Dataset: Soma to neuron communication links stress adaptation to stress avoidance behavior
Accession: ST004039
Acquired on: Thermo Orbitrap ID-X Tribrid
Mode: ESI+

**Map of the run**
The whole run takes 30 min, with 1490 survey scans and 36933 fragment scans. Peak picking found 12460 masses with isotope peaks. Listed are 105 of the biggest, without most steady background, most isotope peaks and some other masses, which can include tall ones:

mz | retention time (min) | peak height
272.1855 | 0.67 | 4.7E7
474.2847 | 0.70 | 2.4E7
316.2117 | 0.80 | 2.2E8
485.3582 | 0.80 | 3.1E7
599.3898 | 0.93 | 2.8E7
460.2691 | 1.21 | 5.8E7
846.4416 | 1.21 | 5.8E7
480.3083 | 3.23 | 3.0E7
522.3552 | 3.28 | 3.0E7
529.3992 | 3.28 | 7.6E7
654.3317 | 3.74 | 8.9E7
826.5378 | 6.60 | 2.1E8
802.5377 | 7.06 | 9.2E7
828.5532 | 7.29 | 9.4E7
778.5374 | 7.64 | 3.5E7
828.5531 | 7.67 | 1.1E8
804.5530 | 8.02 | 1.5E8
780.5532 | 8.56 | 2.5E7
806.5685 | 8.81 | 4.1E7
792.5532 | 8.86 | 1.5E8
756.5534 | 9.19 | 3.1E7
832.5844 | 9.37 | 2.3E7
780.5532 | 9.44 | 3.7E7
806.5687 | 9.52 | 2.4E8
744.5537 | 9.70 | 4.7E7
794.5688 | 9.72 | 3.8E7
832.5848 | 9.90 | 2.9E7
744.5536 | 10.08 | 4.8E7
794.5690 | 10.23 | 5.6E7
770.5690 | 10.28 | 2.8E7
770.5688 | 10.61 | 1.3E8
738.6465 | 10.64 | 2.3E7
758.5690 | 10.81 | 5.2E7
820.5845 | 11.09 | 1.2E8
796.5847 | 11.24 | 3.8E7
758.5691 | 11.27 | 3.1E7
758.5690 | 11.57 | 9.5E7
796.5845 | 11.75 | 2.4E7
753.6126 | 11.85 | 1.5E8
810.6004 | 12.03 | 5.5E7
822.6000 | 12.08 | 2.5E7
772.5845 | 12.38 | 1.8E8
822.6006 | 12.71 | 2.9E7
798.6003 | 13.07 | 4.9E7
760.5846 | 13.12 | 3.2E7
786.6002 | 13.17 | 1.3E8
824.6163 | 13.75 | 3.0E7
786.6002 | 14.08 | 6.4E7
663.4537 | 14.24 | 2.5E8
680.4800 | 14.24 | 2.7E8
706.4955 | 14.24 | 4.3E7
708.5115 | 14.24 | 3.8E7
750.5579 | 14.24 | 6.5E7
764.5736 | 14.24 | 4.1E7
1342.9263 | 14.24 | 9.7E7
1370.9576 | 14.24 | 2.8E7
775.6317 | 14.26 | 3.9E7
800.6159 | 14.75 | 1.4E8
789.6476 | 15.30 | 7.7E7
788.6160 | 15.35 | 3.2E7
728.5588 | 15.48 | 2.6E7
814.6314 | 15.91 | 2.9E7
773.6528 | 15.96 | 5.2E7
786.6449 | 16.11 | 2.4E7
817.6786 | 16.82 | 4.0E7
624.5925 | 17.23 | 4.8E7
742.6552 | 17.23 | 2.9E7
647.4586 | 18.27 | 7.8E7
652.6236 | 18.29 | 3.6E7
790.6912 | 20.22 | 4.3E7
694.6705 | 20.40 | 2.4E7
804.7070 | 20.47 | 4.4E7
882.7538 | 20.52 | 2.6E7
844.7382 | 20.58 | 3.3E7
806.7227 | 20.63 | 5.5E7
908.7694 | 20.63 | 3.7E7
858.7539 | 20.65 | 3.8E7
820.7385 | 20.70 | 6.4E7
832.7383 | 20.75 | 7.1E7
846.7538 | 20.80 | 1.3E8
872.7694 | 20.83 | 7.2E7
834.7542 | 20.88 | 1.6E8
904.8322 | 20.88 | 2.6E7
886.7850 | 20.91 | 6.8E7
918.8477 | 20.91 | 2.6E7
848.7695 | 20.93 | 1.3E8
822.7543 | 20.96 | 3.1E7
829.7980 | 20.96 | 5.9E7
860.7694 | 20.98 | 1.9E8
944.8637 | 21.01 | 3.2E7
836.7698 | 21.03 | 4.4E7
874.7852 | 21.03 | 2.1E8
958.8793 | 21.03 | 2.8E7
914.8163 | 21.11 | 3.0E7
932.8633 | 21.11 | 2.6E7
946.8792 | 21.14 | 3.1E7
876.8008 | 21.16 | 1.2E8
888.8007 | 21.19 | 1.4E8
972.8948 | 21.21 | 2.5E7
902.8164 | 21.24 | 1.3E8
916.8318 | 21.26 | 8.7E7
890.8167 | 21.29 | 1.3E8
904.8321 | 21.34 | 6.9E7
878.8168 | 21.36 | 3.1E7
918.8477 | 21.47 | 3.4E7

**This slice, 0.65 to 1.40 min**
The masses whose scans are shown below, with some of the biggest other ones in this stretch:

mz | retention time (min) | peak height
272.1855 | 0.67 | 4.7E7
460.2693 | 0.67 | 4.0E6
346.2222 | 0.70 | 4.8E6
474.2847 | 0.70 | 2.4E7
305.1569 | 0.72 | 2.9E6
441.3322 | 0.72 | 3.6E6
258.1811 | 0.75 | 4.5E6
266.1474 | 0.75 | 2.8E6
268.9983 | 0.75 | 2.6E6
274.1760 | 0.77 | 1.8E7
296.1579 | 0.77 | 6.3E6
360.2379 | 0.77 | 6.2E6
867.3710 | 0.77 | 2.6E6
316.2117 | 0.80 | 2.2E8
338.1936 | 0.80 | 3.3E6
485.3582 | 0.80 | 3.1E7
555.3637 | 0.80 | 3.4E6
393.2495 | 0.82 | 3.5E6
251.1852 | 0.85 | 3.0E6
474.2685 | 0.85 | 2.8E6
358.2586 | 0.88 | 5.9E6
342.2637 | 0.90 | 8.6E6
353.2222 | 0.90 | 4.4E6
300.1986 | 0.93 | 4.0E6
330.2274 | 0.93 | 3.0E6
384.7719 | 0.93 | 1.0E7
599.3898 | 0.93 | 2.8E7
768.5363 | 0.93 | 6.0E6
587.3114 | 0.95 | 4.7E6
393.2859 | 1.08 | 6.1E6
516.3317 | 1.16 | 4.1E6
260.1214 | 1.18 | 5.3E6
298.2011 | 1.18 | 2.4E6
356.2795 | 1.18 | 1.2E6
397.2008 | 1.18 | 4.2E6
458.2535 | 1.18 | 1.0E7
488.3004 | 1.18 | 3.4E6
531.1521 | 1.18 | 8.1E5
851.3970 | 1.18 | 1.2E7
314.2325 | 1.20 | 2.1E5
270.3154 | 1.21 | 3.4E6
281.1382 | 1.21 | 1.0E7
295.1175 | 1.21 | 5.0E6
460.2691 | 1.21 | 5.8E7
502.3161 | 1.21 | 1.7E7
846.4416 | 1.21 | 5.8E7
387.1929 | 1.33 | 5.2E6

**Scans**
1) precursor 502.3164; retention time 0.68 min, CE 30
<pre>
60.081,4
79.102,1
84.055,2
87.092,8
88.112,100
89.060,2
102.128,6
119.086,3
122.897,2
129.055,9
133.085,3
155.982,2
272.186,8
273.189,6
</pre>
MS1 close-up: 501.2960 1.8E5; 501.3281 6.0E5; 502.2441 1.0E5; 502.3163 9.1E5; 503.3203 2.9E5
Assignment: Tentative composition C29H44NO6+. The call may need more than this one scan. (p = 0.74).
Peak formulas, by exact mass: 129.055 C6H9O3+

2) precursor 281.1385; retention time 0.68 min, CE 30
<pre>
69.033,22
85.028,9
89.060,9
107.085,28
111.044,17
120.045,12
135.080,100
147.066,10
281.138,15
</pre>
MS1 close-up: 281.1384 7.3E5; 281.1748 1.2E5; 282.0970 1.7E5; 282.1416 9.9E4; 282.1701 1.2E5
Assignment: Composition C15H21O5+; not identified further. (p = 1.00).
Peak formulas, by exact mass: 69.033 C4H5O+; 85.028 C4H5O2+; 89.060 C4H9O2+; 107.085 C8H11+; 111.044 C6H7O2+; 135.080 C9H11O+; 147.066 C6H11O4+; 281.138 C15H21O5+ precursor
Candidates for C15H22O6 [M+H-H2O]+, with the chance of each: Cc1ccc(C2OC(CO)C(O)C(C(O)CO)O2)cc1C 0.27; Cc1ccc(C2OCC(O)C(C(O)C(O)CO)O2)cc1C 0.09; Cc1ccc(C2OCC(O)C(C(O)C(O)CO)O2)c(C)c1 0.07; none of these 0.57

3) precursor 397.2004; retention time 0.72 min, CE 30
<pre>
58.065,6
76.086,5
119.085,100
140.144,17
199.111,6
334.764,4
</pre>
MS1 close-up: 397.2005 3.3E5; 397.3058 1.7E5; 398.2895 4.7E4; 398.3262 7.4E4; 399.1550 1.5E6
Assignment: Composition C24H29O5+; not identified further. This scan alone may not settle the call. (p = 0.94).
Peak formulas, by exact mass: 119.085 C9H11+; 199.111 C14H15O+
Candidates for C24H30O6 [M+H-H2O]+, with the chance of each: Dimethyldibenzylidene sorbitol, Cc1ccc(C2OC3COC(c4ccc(C)c(C)c4)OC3C(C(O)CO)O2)cc1C 0.17; Cc1ccc(C)c(C2OC3COC(c4cc(C)ccc4C)OC3C(C(O)CO)O2)c1 0.06; none of these 0.77

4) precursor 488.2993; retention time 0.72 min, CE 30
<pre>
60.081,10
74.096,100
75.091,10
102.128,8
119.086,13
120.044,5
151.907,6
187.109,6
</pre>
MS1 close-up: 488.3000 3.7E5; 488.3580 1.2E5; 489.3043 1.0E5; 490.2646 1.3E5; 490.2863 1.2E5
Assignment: Tentative composition C28H42NO6+. This scan alone may not settle the call. (p = 0.83).
Peak formulas, by exact mass: 60.081 C3H10N+; 74.096 C4H12N+; 102.128 C6H16N+; 119.086 C9H11+; 120.044 C7H6NO+

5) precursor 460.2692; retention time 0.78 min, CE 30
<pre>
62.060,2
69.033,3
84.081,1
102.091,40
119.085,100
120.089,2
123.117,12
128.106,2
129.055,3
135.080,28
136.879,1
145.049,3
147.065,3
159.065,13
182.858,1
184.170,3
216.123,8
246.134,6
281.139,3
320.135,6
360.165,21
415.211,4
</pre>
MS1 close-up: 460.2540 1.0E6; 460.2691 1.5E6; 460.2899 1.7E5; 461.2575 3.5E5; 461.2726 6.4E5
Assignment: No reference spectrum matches. Ranked ion formulas (unconfirmed): C26H38NO6+, score 0.77. If C26H38NO6+: fragment formulas: 216.123 C10H18NO4+, 159.065 C7H11O4+, 135.080 C9H11O+, 123.117 C9H15+, 119.085 C9H11+, 102.091 C5H12NO+.

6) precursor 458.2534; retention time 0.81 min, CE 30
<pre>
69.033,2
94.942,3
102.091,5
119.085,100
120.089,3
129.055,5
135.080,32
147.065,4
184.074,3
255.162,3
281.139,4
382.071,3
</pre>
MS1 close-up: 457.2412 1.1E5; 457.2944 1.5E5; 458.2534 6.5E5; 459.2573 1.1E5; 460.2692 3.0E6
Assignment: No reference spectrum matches. Ranked ion formulas (unconfirmed): C26H36NO6+, score 0.78. If C26H36NO6+: peaks explained: 147.065 C6H11O4+, 135.080 C9H11O+, 129.055 C6H9O3+, 119.085 C9H11+, 102.091 C5H12NO+.

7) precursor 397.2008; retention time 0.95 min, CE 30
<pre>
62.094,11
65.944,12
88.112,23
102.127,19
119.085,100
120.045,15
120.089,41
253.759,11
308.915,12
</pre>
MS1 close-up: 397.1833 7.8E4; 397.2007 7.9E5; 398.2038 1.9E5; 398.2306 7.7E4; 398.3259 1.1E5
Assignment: Composition C24H29O5+; not identified further. This scan alone may not settle the call. Some main peaks are unassigned, so the spectrum may be mixed.

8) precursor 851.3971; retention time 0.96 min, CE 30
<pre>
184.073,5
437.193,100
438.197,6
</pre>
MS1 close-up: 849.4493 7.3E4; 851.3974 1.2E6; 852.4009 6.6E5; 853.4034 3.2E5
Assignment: Tentative composition C48H60NaO12+. (p = 0.73).
Peak formulas, by exact mass: 437.193 C24H30NaO6+

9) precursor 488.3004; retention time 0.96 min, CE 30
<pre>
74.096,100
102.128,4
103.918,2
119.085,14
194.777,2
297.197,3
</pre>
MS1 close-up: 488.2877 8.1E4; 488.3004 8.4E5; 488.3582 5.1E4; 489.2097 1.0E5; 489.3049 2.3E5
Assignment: Tentative composition C28H42NO6+. This scan alone may not settle the call. (p = 0.79).
Peak formulas, by exact mass: 74.096 C4H12N+; 119.085 C9H11+

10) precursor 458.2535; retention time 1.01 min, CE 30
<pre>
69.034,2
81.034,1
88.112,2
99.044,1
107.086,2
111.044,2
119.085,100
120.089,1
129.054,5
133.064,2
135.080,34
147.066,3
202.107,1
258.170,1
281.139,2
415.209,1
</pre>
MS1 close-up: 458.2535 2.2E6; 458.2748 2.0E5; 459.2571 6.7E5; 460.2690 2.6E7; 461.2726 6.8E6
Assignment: Formula only (level 4): ion C26H36NO6+; adduct uncertain.
Peak formulas, by exact mass: 119.085 C9H11+; 129.054 C6H9O3+; 135.080 C9H11O+

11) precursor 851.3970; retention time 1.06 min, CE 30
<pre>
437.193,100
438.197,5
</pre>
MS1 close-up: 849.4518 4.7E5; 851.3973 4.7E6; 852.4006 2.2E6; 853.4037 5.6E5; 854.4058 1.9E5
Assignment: Tentative composition C48H60NaO12+. (p = 0.62).
Peak formulas, by exact mass: 437.193 C24H30NaO6+

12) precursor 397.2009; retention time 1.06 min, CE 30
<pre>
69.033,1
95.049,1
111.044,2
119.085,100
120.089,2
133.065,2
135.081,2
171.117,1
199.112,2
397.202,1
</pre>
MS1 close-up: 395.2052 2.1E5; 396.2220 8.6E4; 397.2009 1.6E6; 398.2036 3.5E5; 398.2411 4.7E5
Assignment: Composition C24H29O5+; not identified further. (p = 0.96).
Peak formulas, by exact mass: 119.085 C9H11+; 397.202 C24H29O5+ precursor
Candidates for C24H30O6 [M+H-H2O]+, with the chance of each: Dimethyldibenzylidene sorbitol, Cc1ccc(C2OC3COC(c4ccc(C)c(C)c4)OC3C(C(O)CO)O2)cc1C 0.21; Cc1ccc(C)c(C2OC3COC(c4cc(C)ccc4C)OC3C(C(O)CO)O2)c1 0.07; none of these 0.72

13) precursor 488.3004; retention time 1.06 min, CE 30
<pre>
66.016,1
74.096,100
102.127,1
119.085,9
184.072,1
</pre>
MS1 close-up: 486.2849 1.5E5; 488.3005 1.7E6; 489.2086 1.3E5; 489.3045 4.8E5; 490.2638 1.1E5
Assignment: Tentative composition C28H42NO6+. This scan alone may not settle the call. (p = 0.79).
Peak formulas, by exact mass: 74.096 C4H12N+; 119.085 C9H11+

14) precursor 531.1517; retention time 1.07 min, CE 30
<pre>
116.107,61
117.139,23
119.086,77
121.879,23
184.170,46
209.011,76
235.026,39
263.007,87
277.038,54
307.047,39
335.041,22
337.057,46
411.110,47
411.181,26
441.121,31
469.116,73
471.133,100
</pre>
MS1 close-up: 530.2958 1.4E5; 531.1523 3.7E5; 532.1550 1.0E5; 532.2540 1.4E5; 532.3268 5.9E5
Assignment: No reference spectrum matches. No formula scored well. Small ions: 119.086 C9H11+, 116.107 C6H14NO+.

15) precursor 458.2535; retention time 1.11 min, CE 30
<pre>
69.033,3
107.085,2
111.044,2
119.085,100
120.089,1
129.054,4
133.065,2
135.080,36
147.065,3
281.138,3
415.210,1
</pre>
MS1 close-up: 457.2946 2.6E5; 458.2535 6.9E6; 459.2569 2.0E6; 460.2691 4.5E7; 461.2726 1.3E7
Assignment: Formula only (level 4): ion C26H36NO6+; adduct uncertain.
Peak formulas, by exact mass: 119.085 C9H11+; 129.054 C6H9O3+; 135.080 C9H11O+

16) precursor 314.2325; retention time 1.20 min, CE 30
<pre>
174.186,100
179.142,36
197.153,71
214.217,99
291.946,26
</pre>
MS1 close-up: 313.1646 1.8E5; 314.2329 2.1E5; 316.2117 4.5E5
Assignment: Composition C17H32NO4+; not identified further. (p = 0.96).
Peak formulas, by exact mass: 174.186 C10H24NO+; 179.142 C12H19O+; 197.153 C12H21O2+; 214.217 C13H28NO+

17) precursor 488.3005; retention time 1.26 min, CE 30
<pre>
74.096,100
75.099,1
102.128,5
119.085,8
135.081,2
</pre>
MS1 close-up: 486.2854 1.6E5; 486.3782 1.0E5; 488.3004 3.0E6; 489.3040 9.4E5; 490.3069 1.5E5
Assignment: Tentative composition C28H42NO6+. This scan alone may not settle the call. (p = 0.79).
Peak formulas, by exact mass: 74.096 C4H12N+; 102.128 C6H16N+; 119.085 C9H11+

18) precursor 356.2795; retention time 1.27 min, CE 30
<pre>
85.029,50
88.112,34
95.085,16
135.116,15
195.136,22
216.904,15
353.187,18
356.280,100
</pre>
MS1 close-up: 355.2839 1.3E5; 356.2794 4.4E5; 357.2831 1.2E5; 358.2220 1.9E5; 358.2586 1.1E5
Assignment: Tentative composition C20H38NO4+. (p = 0.61).
Peak formulas, by exact mass: 85.029 C4H5O2+; 88.112 C5H14N+; 95.085 C7H11+; 135.116 C10H15+; 356.280 C20H38NO4+ precursor

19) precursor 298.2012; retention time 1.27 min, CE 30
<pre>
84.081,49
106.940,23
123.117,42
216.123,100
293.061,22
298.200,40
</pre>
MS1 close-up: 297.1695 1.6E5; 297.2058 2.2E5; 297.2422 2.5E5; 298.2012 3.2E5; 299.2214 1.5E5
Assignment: Tentative composition C16H28NO4+. (p = 0.65).
Peak formulas, by exact mass: 84.081 C5H10N+; 123.117 C9H15+; 216.123 C10H18NO4+; 298.200 C16H28NO4+ precursor

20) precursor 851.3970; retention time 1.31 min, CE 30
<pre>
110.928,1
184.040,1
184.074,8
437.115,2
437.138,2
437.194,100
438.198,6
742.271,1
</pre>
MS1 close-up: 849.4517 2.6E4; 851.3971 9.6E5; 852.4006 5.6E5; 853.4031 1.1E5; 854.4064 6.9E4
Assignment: Tentative composition C48H60NaO12+. (p = 0.62).
Peak formulas, by exact mass: 437.194 C24H30NaO6+

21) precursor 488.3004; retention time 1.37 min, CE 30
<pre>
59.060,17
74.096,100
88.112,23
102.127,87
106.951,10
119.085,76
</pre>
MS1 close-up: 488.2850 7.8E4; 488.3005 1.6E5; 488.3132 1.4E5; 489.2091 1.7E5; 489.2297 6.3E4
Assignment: Tentative composition C28H42NO6+. This scan alone may not settle the call. (p = 0.79) The spectrum may be mixed.
Peak formulas, by exact mass: 74.096 C4H12N+; 88.112 C5H14N+; 102.127 C6H16N+; 119.085 C9H11+

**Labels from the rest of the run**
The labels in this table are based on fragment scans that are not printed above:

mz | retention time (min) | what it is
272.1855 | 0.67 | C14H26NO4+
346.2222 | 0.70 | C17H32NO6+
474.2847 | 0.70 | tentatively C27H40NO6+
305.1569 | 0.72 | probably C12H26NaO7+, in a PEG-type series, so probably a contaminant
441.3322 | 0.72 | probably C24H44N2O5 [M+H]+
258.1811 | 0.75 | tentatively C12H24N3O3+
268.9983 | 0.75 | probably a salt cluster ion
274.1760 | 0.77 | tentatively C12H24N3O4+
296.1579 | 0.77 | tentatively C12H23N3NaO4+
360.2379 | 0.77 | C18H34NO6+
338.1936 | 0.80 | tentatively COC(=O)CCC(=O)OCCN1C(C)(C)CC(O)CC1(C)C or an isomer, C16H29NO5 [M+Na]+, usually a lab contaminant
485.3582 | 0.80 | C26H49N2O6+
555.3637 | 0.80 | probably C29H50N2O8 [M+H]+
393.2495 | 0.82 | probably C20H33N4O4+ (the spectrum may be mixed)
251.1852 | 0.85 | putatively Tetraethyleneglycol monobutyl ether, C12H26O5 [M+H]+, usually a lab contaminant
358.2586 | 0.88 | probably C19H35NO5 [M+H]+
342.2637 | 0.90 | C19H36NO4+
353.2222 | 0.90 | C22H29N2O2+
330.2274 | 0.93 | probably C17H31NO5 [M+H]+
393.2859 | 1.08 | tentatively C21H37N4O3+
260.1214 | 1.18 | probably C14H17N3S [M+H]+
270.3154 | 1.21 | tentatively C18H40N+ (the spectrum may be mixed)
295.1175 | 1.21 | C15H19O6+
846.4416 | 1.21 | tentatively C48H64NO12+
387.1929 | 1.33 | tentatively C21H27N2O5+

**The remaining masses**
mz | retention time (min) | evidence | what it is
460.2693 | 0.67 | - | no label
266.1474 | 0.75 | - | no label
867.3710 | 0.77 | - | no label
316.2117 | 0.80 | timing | probably [M+H]+ of the molecule that gives 338.1936 (tentatively COC(=O)CCC(=O)OCCN1C(C)(C)CC(O)CC1(C)C or an isomer), usually a lab contaminant
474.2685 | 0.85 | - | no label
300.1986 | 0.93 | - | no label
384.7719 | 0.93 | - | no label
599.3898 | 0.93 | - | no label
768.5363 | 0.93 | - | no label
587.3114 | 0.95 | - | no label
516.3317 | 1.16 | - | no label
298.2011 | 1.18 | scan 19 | tentatively C16H28NO4+
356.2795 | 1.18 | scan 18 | tentatively C20H38NO4+
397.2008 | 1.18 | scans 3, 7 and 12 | probably C24H29O5+
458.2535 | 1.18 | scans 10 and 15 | C26H36NO6+
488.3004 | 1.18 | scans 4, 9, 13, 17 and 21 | tentatively C28H42NO6+
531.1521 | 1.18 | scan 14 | no label
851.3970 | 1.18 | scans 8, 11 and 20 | tentatively C48H60NaO12+
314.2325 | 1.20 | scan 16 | C17H32NO4+
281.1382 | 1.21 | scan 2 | C15H21O5+
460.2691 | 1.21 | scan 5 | no label
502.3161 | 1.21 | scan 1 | tentatively C29H44NO6+

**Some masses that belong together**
- At 0.80 min, 2 masses probably come from one molecule, tentatively COC(=O)CCC(=O)OCCN1C(C)(C)CC(O)CC1(C)C or an isomer (C16H29NO5), usually a lab contaminant: 338.1936 [M+Na]+ and 316.2117 [M+H]+.